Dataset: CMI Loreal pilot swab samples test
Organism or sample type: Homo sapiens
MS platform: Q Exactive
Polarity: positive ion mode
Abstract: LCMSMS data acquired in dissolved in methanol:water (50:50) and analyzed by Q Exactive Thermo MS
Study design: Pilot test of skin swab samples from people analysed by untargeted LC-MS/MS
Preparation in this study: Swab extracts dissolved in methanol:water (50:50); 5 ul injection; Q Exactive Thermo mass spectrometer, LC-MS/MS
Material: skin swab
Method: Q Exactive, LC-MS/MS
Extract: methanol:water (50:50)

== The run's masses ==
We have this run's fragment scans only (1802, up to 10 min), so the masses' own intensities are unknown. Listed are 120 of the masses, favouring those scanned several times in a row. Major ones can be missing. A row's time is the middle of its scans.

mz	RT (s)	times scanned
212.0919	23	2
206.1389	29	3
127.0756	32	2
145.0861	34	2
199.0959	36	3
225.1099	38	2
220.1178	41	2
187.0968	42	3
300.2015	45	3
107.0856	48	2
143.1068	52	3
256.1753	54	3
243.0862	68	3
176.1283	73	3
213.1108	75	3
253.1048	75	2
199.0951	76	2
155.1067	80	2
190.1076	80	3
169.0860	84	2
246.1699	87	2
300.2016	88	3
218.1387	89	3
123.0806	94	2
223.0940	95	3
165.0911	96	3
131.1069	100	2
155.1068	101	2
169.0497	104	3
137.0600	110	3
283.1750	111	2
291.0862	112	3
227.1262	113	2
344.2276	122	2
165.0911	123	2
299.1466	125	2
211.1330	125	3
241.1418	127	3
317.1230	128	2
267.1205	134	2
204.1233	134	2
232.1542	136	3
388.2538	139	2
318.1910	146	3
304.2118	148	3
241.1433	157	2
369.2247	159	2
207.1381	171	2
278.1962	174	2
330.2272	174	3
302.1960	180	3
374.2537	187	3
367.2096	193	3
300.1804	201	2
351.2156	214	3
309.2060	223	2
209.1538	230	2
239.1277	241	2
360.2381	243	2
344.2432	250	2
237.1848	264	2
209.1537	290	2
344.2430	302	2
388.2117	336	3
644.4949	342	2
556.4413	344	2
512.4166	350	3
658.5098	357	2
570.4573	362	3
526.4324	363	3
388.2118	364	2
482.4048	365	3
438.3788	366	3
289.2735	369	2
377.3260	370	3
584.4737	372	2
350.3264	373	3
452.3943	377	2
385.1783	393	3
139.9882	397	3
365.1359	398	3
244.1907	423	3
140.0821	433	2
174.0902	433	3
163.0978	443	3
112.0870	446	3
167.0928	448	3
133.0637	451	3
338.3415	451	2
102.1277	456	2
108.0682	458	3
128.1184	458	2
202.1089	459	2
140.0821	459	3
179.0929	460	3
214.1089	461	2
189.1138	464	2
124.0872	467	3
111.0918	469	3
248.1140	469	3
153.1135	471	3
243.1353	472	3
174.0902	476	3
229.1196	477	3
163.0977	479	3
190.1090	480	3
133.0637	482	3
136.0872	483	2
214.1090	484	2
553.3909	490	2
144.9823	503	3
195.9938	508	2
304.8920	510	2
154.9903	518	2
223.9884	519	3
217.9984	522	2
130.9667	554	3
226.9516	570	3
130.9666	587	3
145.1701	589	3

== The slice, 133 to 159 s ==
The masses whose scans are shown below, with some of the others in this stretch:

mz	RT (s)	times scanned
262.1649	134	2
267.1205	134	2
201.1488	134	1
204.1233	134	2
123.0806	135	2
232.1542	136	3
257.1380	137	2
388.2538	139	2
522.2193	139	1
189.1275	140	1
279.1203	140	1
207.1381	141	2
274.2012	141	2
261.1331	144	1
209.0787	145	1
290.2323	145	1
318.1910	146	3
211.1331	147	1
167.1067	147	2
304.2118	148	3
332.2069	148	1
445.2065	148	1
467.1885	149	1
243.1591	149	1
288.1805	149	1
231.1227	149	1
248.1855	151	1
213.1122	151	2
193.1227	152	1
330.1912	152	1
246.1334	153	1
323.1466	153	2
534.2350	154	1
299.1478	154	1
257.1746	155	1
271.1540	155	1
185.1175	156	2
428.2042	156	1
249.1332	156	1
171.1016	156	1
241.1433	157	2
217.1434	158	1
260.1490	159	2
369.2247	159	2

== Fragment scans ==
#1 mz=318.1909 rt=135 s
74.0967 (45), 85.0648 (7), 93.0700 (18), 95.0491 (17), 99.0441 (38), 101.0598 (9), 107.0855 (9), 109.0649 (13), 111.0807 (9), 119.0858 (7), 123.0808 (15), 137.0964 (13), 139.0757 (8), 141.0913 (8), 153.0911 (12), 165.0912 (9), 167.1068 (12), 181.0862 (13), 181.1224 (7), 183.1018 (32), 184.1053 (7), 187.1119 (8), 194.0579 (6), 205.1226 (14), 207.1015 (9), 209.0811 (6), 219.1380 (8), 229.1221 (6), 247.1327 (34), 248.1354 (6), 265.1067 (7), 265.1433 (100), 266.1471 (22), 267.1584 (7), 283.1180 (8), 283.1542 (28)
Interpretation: Ion formula C15H28NO6+; adduct and structure open. (p = 0.99).
Peak formulas, by exact mass: m/z 85.0648 C5H9O+; m/z 93.0700 C7H9+; m/z 95.0491 C6H7O+; m/z 99.0441 C5H7O2+; m/z 101.0598 C5H9O2+; m/z 107.0855 C8H11+; m/z 109.0649 C7H9O+; m/z 111.0807 C7H11O+; m/z 119.0858 C9H11+; m/z 123.0808 C8H11O+; m/z 137.0964 C9H13O+; m/z 139.0757 C8H11O2+; m/z 141.0913 C8H13O2+; m/z 153.0911 C9H13O2+; m/z 165.0912 C10H13O2+; m/z 167.1068 C10H15O2+; m/z 181.1224 C11H17O2+; m/z 183.1018 C10H15O3+; m/z 187.1119 C13H15O+; m/z 205.1226 C13H17O2+; m/z 207.1015 C12H15O3+; m/z 219.1380 C14H19O2+; m/z 229.1221 C15H17O2+; m/z 247.1327 C15H19O3+; m/z 265.1433 C15H21O4+; m/z 283.1542 C15H23O5+

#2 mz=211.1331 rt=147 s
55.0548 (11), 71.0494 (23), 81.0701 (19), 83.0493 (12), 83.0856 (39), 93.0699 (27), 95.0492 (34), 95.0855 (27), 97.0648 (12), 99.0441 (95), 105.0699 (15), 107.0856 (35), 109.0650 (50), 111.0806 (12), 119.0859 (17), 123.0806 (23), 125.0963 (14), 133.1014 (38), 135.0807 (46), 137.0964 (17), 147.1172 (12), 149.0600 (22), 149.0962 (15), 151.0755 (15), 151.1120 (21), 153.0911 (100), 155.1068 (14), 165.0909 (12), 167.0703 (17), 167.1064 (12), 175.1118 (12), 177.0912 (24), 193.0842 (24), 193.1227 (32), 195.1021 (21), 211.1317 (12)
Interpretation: Ion formula C12H19O3+; adduct and structure open. (p = 1.00).
Peak formulas, by exact mass: m/z 55.0548 C4H7+; m/z 71.0494 C4H7O+; m/z 81.0701 C6H9+; m/z 83.0493 C5H7O+; m/z 83.0856 C6H11+; m/z 93.0699 C7H9+; m/z 95.0492 C6H7O+; m/z 95.0855 C7H11+; m/z 97.0648 C6H9O+; m/z 99.0441 C5H7O2+; m/z 105.0699 C8H9+; m/z 107.0856 C8H11+; m/z 109.0650 C7H9O+; m/z 111.0806 C7H11O+; m/z 119.0859 C9H11+; m/z 123.0806 C8H11O+; m/z 125.0963 C8H13O+; m/z 133.1014 C10H13+; m/z 135.0807 C9H11O+; m/z 137.0964 C9H13O+; m/z 147.1172 C11H15+; m/z 149.0600 C9H9O2+; m/z 149.0962 C10H13O+; m/z 151.0755 C9H11O2+; m/z 151.1120 C10H15O+; m/z 153.0911 C9H13O2+; m/z 155.1068 C9H15O2+; m/z 165.0909 C10H13O2+; m/z 167.0703 C9H11O3+; m/z 167.1064 C10H15O2+; m/z 175.1118 C12H15O+; m/z 177.0912 C11H13O2+; m/z 193.1227 C12H17O2+; m/z 195.1021 C11H15O3+; m/z 211.1317 C12H19O3+ precursor

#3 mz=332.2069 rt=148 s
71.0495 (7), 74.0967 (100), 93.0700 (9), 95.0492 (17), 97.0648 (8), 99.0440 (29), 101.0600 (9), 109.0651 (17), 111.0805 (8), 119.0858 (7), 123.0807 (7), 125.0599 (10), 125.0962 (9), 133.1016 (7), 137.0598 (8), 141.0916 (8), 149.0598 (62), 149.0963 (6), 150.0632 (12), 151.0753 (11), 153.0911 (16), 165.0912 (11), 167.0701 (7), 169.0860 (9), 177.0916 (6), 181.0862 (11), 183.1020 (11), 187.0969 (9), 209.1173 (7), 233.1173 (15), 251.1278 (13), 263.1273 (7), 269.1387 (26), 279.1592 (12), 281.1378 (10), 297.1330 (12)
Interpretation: Ion formula C16H30NO6+; adduct and structure open. (p = 0.94).
Peak formulas, by exact mass: m/z 71.0495 C4H7O+; m/z 93.0700 C7H9+; m/z 95.0492 C6H7O+; m/z 97.0648 C6H9O+; m/z 99.0440 C5H7O2+; m/z 101.0600 C5H9O2+; m/z 109.0651 C7H9O+; m/z 111.0805 C7H11O+; m/z 119.0858 C9H11+; m/z 123.0807 C8H11O+; m/z 125.0599 C7H9O2+; m/z 125.0962 C8H13O+; m/z 133.1016 C10H13+; m/z 137.0598 C8H9O2+; m/z 141.0916 C8H13O2+; m/z 149.0598 C9H9O2+; m/z 149.0963 C10H13O+; m/z 151.0753 C9H11O2+; m/z 153.0911 C9H13O2+; m/z 165.0912 C10H13O2+; m/z 167.0701 C9H11O3+; m/z 169.0860 C9H13O3+; m/z 177.0916 C11H13O2+; m/z 181.0862 C10H13O3+; m/z 183.1020 C10H15O3+; m/z 187.0969 C9H15O4+; m/z 233.1173 C14H17O3+; m/z 251.1278 C14H19O4+; m/z 269.1387 C14H21O5+; m/z 279.1592 C16H23O4+

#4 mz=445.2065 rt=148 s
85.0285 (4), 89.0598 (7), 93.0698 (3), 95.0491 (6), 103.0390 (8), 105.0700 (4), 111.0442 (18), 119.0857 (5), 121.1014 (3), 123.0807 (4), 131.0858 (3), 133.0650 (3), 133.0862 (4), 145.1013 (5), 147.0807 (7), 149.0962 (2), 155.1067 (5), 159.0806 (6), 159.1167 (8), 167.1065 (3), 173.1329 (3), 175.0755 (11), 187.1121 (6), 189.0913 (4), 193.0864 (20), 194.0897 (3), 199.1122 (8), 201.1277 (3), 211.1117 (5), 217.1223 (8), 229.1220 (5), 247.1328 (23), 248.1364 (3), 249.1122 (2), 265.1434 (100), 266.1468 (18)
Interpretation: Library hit: CC(C=CC1(O)C2(C)COC1(C)CC(OC1OC(CO)C(O)C(O)C1O)C2)=CC(=O)O; C21H32O10; [M+H]+. Regioisomers cannot be ruled out by MS2.
Peak formulas, by exact mass: m/z 85.0285 C4H5O2+; m/z 93.0698 C7H9+; m/z 95.0491 C6H7O+; m/z 105.0700 C8H9+; m/z 111.0442 C6H7O2+; m/z 119.0857 C9H11+; m/z 123.0807 C8H11O+; m/z 131.0858 C10H11+; m/z 133.0650 C9H9O+; m/z 145.1013 C11H13+; m/z 147.0807 C10H11O+; m/z 149.0962 C10H13O+; m/z 159.0806 C11H11O+; m/z 159.1167 C12H15+; m/z 173.1329 C13H17+; m/z 175.0755 C11H11O2+; m/z 187.1121 C13H15O+; m/z 189.0913 C12H13O2+; m/z 193.0864 C11H13O3+; m/z 199.1122 C14H15O+; m/z 201.1277 C14H17O+; m/z 211.1117 C15H15O+; m/z 217.1223 C14H17O2+; m/z 229.1220 C15H17O2+; m/z 247.1328 C15H19O3+; m/z 265.1434 C15H21O4+

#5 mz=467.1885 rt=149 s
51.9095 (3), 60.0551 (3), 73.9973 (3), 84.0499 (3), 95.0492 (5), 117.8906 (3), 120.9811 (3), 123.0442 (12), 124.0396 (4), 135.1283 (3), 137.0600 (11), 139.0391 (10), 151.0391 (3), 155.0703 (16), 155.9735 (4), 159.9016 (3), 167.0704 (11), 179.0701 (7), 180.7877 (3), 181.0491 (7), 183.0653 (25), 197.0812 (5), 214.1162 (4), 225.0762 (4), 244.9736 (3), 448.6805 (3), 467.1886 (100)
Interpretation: Comes out with scan 4, and together they fit one molecule, C21H32O10, as [M+H]+ there and [M+Na]+ here. So this ion is probably C21H32NaO10+.
Peak formulas, by exact mass: m/z 95.0492 C6H7O+; m/z 123.0442 C7H7O2+; m/z 137.0600 C8H9O2+; m/z 139.0391 C7H7O3+; m/z 151.0391 C8H7O3+; m/z 155.0703 C8H11O3+; m/z 167.0704 C9H11O3+; m/z 179.0701 C10H11O3+; m/z 181.0491 C9H9O4+; m/z 183.0653 C9H11O4+; m/z 197.0812 C10H13O4+; m/z 225.0762 C11H13O5+; m/z 467.1886 C21H32NaO10+ precursor

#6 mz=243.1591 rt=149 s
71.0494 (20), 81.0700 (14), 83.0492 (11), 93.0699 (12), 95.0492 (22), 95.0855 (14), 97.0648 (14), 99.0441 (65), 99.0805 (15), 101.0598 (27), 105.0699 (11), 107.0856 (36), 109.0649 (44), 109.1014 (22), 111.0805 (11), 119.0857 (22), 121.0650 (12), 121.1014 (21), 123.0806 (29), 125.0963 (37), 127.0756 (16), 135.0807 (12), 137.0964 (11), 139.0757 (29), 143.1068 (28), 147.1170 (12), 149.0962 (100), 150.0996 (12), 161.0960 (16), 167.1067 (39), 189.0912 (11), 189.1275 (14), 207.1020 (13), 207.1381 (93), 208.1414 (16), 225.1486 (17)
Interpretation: Ion formula C13H23O4+; adduct and structure open. (p = 1.00).
Peak formulas, by exact mass: m/z 71.0494 C4H7O+; m/z 81.0700 C6H9+; m/z 83.0492 C5H7O+; m/z 93.0699 C7H9+; m/z 95.0492 C6H7O+; m/z 95.0855 C7H11+; m/z 97.0648 C6H9O+; m/z 99.0441 C5H7O2+; m/z 99.0805 C6H11O+; m/z 101.0598 C5H9O2+; m/z 105.0699 C8H9+; m/z 107.0856 C8H11+; m/z 109.0649 C7H9O+; m/z 109.1014 C8H13+; m/z 111.0805 C7H11O+; m/z 119.0857 C9H11+; m/z 121.0650 C8H9O+; m/z 121.1014 C9H13+; m/z 123.0806 C8H11O+; m/z 125.0963 C8H13O+; m/z 127.0756 C7H11O2+; m/z 137.0964 C9H13O+; m/z 139.0757 C8H11O2+; m/z 143.1068 C8H15O2+; m/z 147.1170 C11H15+; m/z 149.0962 C10H13O+; m/z 161.0960 C11H13O+; m/z 167.1067 C10H15O2+; m/z 189.1275 C13H17O+; m/z 207.1381 C13H19O2+; m/z 225.1486 C13H21O3+

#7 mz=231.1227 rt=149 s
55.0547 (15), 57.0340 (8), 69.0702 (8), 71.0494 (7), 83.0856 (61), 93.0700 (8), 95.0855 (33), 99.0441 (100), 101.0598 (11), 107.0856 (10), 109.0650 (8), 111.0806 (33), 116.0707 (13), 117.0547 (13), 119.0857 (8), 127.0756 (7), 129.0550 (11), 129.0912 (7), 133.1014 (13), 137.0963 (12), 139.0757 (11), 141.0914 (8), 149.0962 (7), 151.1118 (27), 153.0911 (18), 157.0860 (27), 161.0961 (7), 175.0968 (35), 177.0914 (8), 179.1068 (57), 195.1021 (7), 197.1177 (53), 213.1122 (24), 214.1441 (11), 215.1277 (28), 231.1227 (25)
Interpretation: Ion formula C11H19O5+; adduct and structure open. (p = 0.99).
Peak formulas, by exact mass: m/z 55.0547 C4H7+; m/z 57.0340 C3H5O+; m/z 69.0702 C5H9+; m/z 71.0494 C4H7O+; m/z 83.0856 C6H11+; m/z 93.0700 C7H9+; m/z 95.0855 C7H11+; m/z 99.0441 C5H7O2+; m/z 101.0598 C5H9O2+; m/z 107.0856 C8H11+; m/z 109.0650 C7H9O+; m/z 111.0806 C7H11O+; m/z 117.0547 C5H9O3+; m/z 119.0857 C9H11+; m/z 127.0756 C7H11O2+; m/z 129.0550 C6H9O3+; m/z 129.0912 C7H13O2+; m/z 133.1014 C10H13+; m/z 137.0963 C9H13O+; m/z 139.0757 C8H11O2+; m/z 141.0914 C8H13O2+; m/z 149.0962 C10H13O+; m/z 151.1118 C10H15O+; m/z 153.0911 C9H13O2+; m/z 157.0860 C8H13O3+; m/z 175.0968 C8H15O4+; m/z 177.0914 C11H13O2+; m/z 195.1021 C11H15O3+; m/z 213.1122 C11H17O4+; m/z 231.1227 C11H19O5+ precursor

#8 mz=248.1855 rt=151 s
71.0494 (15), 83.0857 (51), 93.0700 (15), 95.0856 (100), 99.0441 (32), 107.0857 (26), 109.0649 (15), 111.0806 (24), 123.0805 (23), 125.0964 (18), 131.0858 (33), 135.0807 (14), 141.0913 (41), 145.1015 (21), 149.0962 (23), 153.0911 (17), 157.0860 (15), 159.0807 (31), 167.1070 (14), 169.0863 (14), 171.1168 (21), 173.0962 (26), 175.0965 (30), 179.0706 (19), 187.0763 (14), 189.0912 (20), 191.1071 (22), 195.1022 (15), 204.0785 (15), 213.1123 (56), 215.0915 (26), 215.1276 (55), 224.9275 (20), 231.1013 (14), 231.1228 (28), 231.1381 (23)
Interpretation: Tentative composition C12H26NO4+. (p = 0.63).
Peak formulas, by exact mass: m/z 71.0494 C4H7O+; m/z 83.0857 C6H11+; m/z 93.0700 C7H9+; m/z 95.0856 C7H11+; m/z 99.0441 C5H7O2+; m/z 107.0857 C8H11+; m/z 109.0649 C7H9O+; m/z 111.0806 C7H11O+; m/z 123.0805 C8H11O+; m/z 125.0964 C8H13O+; m/z 131.0858 C10H11+; m/z 135.0807 C9H11O+; m/z 145.1015 C11H13+; m/z 149.0962 C10H13O+; m/z 153.0911 C9H13O2+; m/z 167.1070 C10H15O2+; m/z 175.0965 C8H15O4+

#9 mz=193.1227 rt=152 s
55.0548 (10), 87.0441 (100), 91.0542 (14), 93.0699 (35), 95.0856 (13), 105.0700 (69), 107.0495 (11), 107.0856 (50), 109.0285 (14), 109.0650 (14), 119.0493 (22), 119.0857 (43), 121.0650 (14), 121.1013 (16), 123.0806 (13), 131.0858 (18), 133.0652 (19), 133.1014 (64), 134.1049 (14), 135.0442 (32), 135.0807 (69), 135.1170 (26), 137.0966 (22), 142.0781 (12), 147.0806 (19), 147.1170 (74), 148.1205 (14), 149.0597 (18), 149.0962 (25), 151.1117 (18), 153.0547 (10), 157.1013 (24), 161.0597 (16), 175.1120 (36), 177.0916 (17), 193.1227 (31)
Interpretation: Ion formula C12H17O2+; adduct and structure open. (p = 0.92).
Peak formulas, by exact mass: m/z 55.0548 C4H7+; m/z 87.0441 C4H7O2+; m/z 91.0542 C7H7+; m/z 93.0699 C7H9+; m/z 95.0856 C7H11+; m/z 105.0700 C8H9+; m/z 107.0495 C7H7O+; m/z 107.0856 C8H11+; m/z 109.0285 C6H5O2+; m/z 109.0650 C7H9O+; m/z 119.0493 C8H7O+; m/z 119.0857 C9H11+; m/z 121.0650 C8H9O+; m/z 121.1013 C9H13+; m/z 123.0806 C8H11O+; m/z 131.0858 C10H11+; m/z 133.0652 C9H9O+; m/z 133.1014 C10H13+; m/z 135.0442 C8H7O2+; m/z 135.0807 C9H11O+; m/z 135.1170 C10H15+; m/z 137.0966 C9H13O+; m/z 142.0781 C11H10+•; m/z 147.0806 C10H11O+; m/z 147.1170 C11H15+; m/z 149.0597 C9H9O2+; m/z 149.0962 C10H13O+; m/z 151.1117 C10H15O+; m/z 157.1013 C12H13+; m/z 175.1120 C12H15O+; m/z 177.0916 C11H13O2+; m/z 193.1227 C12H17O2+ precursor

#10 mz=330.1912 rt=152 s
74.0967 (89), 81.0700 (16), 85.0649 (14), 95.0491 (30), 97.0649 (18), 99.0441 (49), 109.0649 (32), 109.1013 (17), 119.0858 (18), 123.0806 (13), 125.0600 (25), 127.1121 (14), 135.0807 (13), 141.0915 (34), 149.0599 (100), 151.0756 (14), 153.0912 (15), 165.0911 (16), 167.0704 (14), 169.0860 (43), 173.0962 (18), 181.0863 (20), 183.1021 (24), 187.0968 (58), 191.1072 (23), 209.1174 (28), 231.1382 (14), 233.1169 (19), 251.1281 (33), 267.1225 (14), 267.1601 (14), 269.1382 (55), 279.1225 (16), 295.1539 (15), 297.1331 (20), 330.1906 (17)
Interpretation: Ion formula C16H28NO6+; adduct and structure open. (p = 1.00).
Peak formulas, by exact mass: m/z 81.0700 C6H9+; m/z 85.0649 C5H9O+; m/z 95.0491 C6H7O+; m/z 97.0649 C6H9O+; m/z 99.0441 C5H7O2+; m/z 109.0649 C7H9O+; m/z 109.1013 C8H13+; m/z 119.0858 C9H11+; m/z 123.0806 C8H11O+; m/z 125.0600 C7H9O2+; m/z 127.1121 C8H15O+; m/z 135.0807 C9H11O+; m/z 141.0915 C8H13O2+; m/z 149.0599 C9H9O2+; m/z 151.0756 C9H11O2+; m/z 153.0912 C9H13O2+; m/z 165.0911 C10H13O2+; m/z 167.0704 C9H11O3+; m/z 169.0860 C9H13O3+; m/z 173.0962 C12H13O+; m/z 181.0863 C10H13O3+; m/z 183.1021 C10H15O3+; m/z 187.0968 C9H15O4+; m/z 209.1174 C12H17O3+; m/z 231.1382 C15H19O2+; m/z 233.1169 C14H17O3+; m/z 251.1281 C14H19O4+; m/z 267.1225 C14H19O5+; m/z 267.1601 C15H23O4+; m/z 269.1382 C14H21O5+; m/z 295.1539 C16H23O5+; m/z 330.1906 C16H28NO6+ precursor

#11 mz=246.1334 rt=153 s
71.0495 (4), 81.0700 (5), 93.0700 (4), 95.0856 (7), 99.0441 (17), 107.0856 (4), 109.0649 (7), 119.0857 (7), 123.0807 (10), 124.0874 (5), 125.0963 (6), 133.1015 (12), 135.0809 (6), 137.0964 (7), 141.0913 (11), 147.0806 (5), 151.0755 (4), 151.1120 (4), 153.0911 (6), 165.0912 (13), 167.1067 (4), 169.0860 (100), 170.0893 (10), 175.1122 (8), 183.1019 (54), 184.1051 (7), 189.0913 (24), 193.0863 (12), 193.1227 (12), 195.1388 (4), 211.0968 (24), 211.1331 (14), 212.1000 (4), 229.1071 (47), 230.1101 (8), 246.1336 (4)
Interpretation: Likely formula C11H16O5 ([M+NH4]+, ion C11H20NO5+). (p = 0.98).
Peak formulas, by exact mass: m/z 71.0495 C4H7O+; m/z 81.0700 C6H9+; m/z 93.0700 C7H9+; m/z 95.0856 C7H11+; m/z 99.0441 C5H7O2+; m/z 109.0649 C7H9O+; m/z 119.0857 C9H11+; m/z 123.0807 C8H11O+; m/z 125.0963 C8H13O+; m/z 133.1015 C10H13+; m/z 135.0809 C9H11O+; m/z 137.0964 C9H13O+; m/z 141.0913 C8H13O2+; m/z 147.0806 C10H11O+; m/z 151.0755 C9H11O2+; m/z 151.1120 C10H15O+; m/z 153.0911 C9H13O2+; m/z 165.0912 C10H13O2+; m/z 169.0860 C9H13O3+; m/z 183.1019 C10H15O3+; m/z 193.0863 C11H13O3+; m/z 211.0968 C11H15O4+; m/z 229.1071 C11H17O5+; m/z 246.1336 C11H20NO5+ precursor

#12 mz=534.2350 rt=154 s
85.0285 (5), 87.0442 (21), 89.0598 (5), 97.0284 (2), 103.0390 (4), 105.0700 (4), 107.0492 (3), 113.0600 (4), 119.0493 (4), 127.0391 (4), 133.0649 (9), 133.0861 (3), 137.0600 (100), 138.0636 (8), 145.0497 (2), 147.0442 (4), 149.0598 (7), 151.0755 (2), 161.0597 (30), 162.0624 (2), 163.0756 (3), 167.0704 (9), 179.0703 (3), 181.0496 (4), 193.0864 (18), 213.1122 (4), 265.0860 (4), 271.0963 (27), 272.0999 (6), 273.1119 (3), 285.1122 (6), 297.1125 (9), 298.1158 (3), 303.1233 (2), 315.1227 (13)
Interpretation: Likely formula C27H32O10 ([M+NH4]+, ion C27H36NO10+). (p = 0.94). Class: Dibenzylbutane lignans.
Peak formulas, by exact mass: m/z 85.0285 C4H5O2+; m/z 87.0442 C4H7O2+; m/z 89.0598 C4H9O2+; m/z 103.0390 C4H7O3+; m/z 105.0700 C8H9+; m/z 113.0600 C6H9O2+; m/z 133.0649 C9H9O+; m/z 137.0600 C8H9O2+; m/z 149.0598 C9H9O2+; m/z 161.0597 C10H9O2+; m/z 167.0704 C9H11O3+; m/z 193.0864 C11H13O3+; m/z 213.1122 C11H17O4+; m/z 271.0963 C16H15O4+; m/z 285.1122 C17H17O4+; m/z 297.1125 C18H17O4+; m/z 315.1227 C18H19O5+
Candidates for C27H32O10 [M+NH4]+, with the chance of each: 0.44 COc1cc(C(O)C(CO)Oc2ccc(C(O)C(CO)c3ccc(O)c(OC)c3)cc2OC)ccc1O; 0.06 COc1cc(C(O)C(CO)Oc2ccc(C(O)C(CO)Oc3ccccc3OC)cc2OC)ccc1O; 0.50 none of these

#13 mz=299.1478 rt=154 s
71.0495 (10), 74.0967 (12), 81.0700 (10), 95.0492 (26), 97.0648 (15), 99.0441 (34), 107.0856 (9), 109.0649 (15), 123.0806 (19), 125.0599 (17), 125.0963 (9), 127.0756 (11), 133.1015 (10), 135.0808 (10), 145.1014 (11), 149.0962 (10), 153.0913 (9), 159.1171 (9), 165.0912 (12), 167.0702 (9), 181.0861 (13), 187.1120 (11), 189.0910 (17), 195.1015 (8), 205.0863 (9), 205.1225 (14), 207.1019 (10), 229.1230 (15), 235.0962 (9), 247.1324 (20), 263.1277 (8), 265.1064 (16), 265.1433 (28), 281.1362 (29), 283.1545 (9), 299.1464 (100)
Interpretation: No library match. No confident formula. Precursor loses 2 H2O to 263.1277, C6H10O4 to 153.0913. By mass alone: 165.0912 C10H13O2+, 159.1171 C12H15+, 153.0913 C9H13O2+, 149.0962 C10H13O+, 145.1014 C11H13+, 135.0808 C9H11O+, 133.1015 C10H13+, 127.0756 C7H11O2+, 125.0963 C8H13O+, 125.0599 C7H9O2+, 123.0806 C8H11O+, 109.0649 C7H9O+, 107.0856 C8H11+, 99.0441 C5H7O2+, 97.0648 C6H9O+, 95.0492 C6H7O+, 81.0700 C6H9+, 74.0967 C4H12N+, 71.0495 C4H7O+.

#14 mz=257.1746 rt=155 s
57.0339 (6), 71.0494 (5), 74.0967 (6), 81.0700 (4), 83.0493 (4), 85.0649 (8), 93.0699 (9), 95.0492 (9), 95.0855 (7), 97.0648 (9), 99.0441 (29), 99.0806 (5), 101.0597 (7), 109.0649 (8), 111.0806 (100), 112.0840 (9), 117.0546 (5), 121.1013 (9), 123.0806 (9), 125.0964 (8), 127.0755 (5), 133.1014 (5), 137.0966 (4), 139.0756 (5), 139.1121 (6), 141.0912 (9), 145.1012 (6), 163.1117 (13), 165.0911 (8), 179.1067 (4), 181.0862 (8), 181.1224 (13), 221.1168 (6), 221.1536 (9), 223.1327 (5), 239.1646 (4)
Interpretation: Ion formula C14H25O4+; adduct and structure open. (p = 0.99).
Peak formulas, by exact mass: m/z 57.0339 C3H5O+; m/z 71.0494 C4H7O+; m/z 81.0700 C6H9+; m/z 83.0493 C5H7O+; m/z 85.0649 C5H9O+; m/z 93.0699 C7H9+; m/z 95.0492 C6H7O+; m/z 95.0855 C7H11+; m/z 97.0648 C6H9O+; m/z 99.0441 C5H7O2+; m/z 99.0806 C6H11O+; m/z 101.0597 C5H9O2+; m/z 109.0649 C7H9O+; m/z 111.0806 C7H11O+; m/z 117.0546 C5H9O3+; m/z 121.1013 C9H13+; m/z 123.0806 C8H11O+; m/z 125.0964 C8H13O+; m/z 127.0755 C7H11O2+; m/z 133.1014 C10H13+; m/z 137.0966 C9H13O+; m/z 139.0756 C8H11O2+; m/z 139.1121 C9H15O+; m/z 141.0912 C8H13O2+; m/z 145.1012 C11H13+; m/z 163.1117 C11H15O+; m/z 179.1067 C11H15O2+; m/z 181.1224 C11H17O2+; m/z 221.1536 C14H21O2+; m/z 223.1327 C13H19O3+; m/z 239.1646 C14H23O3+

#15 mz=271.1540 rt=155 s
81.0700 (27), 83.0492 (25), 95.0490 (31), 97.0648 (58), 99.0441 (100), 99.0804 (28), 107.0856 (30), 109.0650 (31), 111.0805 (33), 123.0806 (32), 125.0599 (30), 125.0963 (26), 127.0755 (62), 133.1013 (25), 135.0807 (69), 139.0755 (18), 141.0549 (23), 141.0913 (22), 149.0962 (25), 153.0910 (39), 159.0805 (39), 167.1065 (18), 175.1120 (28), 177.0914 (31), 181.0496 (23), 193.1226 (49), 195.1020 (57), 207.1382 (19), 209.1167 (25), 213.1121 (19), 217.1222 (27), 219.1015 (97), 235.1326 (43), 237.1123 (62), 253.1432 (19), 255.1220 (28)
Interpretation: Ion formula C14H23O5+; adduct and structure open. (p = 0.91).
Peak formulas, by exact mass: m/z 81.0700 C6H9+; m/z 83.0492 C5H7O+; m/z 95.0490 C6H7O+; m/z 97.0648 C6H9O+; m/z 99.0441 C5H7O2+; m/z 99.0804 C6H11O+; m/z 107.0856 C8H11+; m/z 109.0650 C7H9O+; m/z 111.0805 C7H11O+; m/z 123.0806 C8H11O+; m/z 125.0599 C7H9O2+; m/z 125.0963 C8H13O+; m/z 127.0755 C7H11O2+; m/z 133.1013 C10H13+; m/z 135.0807 C9H11O+; m/z 139.0755 C8H11O2+; m/z 141.0549 C7H9O3+; m/z 141.0913 C8H13O2+; m/z 149.0962 C10H13O+; m/z 153.0910 C9H13O2+; m/z 159.0805 C11H11O+; m/z 167.1065 C10H15O2+; m/z 175.1120 C12H15O+; m/z 177.0914 C11H13O2+; m/z 193.1226 C12H17O2+; m/z 195.1020 C11H15O3+; m/z 207.1382 C13H19O2+; m/z 209.1167 C12H17O3+; m/z 213.1121 C11H17O4+; m/z 217.1222 C14H17O2+; m/z 219.1015 C13H15O3+; m/z 235.1326 C14H19O3+; m/z 237.1123 C13H17O4+; m/z 253.1432 C14H21O4+; m/z 255.1220 C13H19O5+

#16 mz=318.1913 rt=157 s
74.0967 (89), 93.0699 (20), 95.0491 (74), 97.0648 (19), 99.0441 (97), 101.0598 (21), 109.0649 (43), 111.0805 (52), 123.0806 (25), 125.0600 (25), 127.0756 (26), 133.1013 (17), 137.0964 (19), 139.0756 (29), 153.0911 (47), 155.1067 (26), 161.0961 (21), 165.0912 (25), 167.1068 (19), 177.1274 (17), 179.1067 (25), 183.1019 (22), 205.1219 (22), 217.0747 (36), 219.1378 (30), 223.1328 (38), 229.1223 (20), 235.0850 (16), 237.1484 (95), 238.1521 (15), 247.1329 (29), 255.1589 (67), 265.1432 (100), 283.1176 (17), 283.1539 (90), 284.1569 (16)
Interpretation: Ion formula C15H28NO6+; adduct and structure open. (p = 0.99).
Peak formulas, by exact mass: m/z 93.0699 C7H9+; m/z 95.0491 C6H7O+; m/z 97.0648 C6H9O+; m/z 99.0441 C5H7O2+; m/z 101.0598 C5H9O2+; m/z 109.0649 C7H9O+; m/z 111.0805 C7H11O+; m/z 123.0806 C8H11O+; m/z 125.0600 C7H9O2+; m/z 127.0756 C7H11O2+; m/z 133.1013 C10H13+; m/z 137.0964 C9H13O+; m/z 139.0756 C8H11O2+; m/z 153.0911 C9H13O2+; m/z 155.1067 C9H15O2+; m/z 161.0961 C11H13O+; m/z 165.0912 C10H13O2+; m/z 167.1068 C10H15O2+; m/z 177.1274 C12H17O+; m/z 183.1019 C10H15O3+; m/z 205.1219 C13H17O2+; m/z 219.1378 C14H19O2+; m/z 223.1328 C13H19O3+; m/z 229.1223 C15H17O2+; m/z 237.1484 C14H21O3+; m/z 247.1329 C15H19O3+; m/z 255.1589 C14H23O4+; m/z 265.1432 C15H21O4+; m/z 283.1539 C15H23O5+

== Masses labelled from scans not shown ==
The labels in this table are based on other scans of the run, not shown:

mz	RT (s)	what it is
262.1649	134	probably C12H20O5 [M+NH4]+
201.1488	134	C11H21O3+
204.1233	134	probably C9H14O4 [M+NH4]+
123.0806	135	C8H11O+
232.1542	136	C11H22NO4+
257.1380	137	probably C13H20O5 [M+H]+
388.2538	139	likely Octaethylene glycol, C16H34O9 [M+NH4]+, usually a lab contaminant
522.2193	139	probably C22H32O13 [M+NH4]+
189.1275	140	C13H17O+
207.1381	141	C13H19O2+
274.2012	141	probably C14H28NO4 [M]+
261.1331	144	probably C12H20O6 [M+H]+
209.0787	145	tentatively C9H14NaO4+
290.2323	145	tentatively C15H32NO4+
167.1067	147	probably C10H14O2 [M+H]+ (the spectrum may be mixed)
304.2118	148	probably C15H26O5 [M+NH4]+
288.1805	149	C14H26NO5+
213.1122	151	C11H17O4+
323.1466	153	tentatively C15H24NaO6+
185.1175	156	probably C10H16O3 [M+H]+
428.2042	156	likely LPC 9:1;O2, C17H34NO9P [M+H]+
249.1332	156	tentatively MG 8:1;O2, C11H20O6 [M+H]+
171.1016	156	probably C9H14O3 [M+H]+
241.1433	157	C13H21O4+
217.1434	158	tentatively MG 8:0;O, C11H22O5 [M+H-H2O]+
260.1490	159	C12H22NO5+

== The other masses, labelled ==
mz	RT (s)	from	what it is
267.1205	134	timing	probably [M+Na]+ of the molecule that gives 262.1649 (C12H20O5)
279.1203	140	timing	probably [M+Na]+ of the molecule that gives 257.1380 (C13H20O5)
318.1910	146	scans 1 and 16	C15H28NO6+
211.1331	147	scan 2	C12H19O3+
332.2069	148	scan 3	C16H30NO6+
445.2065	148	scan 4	putatively CC(C=CC1(O)C2(C)COC1(C)CC(OC1OC(CO)C(O)C(O)C1O)C2)=CC(=O)O or an isomer, C21H32O10 [M+H]+
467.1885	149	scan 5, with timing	probably [M+Na]+ of the molecule that gives 445.2065 (C21H32O10)
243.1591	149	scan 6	C13H23O4+
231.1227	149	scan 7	C11H19O5+
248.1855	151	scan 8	tentatively C12H26NO4+
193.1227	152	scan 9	C12H17O2+
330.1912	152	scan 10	C16H28NO6+
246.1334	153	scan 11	probably C11H16O5 [M+NH4]+
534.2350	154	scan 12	probably C27H32O10 [M+NH4]+
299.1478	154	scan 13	not assigned
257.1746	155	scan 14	C14H25O4+
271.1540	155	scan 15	C14H23O5+
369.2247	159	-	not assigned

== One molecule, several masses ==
- At 134 s, 2 masses probably come from one molecule, C12H20O5: 262.1649 [M+NH4]+ and 267.1205 [M+Na]+.
- At 137 s, 2 masses probably come from one molecule, C13H20O5: 257.1380 [M+H]+ and 279.1203 [M+Na]+.
- At 148 s, 2 masses probably come from one molecule, putatively CC(C=CC1(O)C2(C)COC1(C)CC(OC1OC(CO)C(O)C(O)C1O)C2)=CC(=O)O or an isomer (C21H32O10): 445.2065 [M+H]+ and 467.1885 [M+Na]+.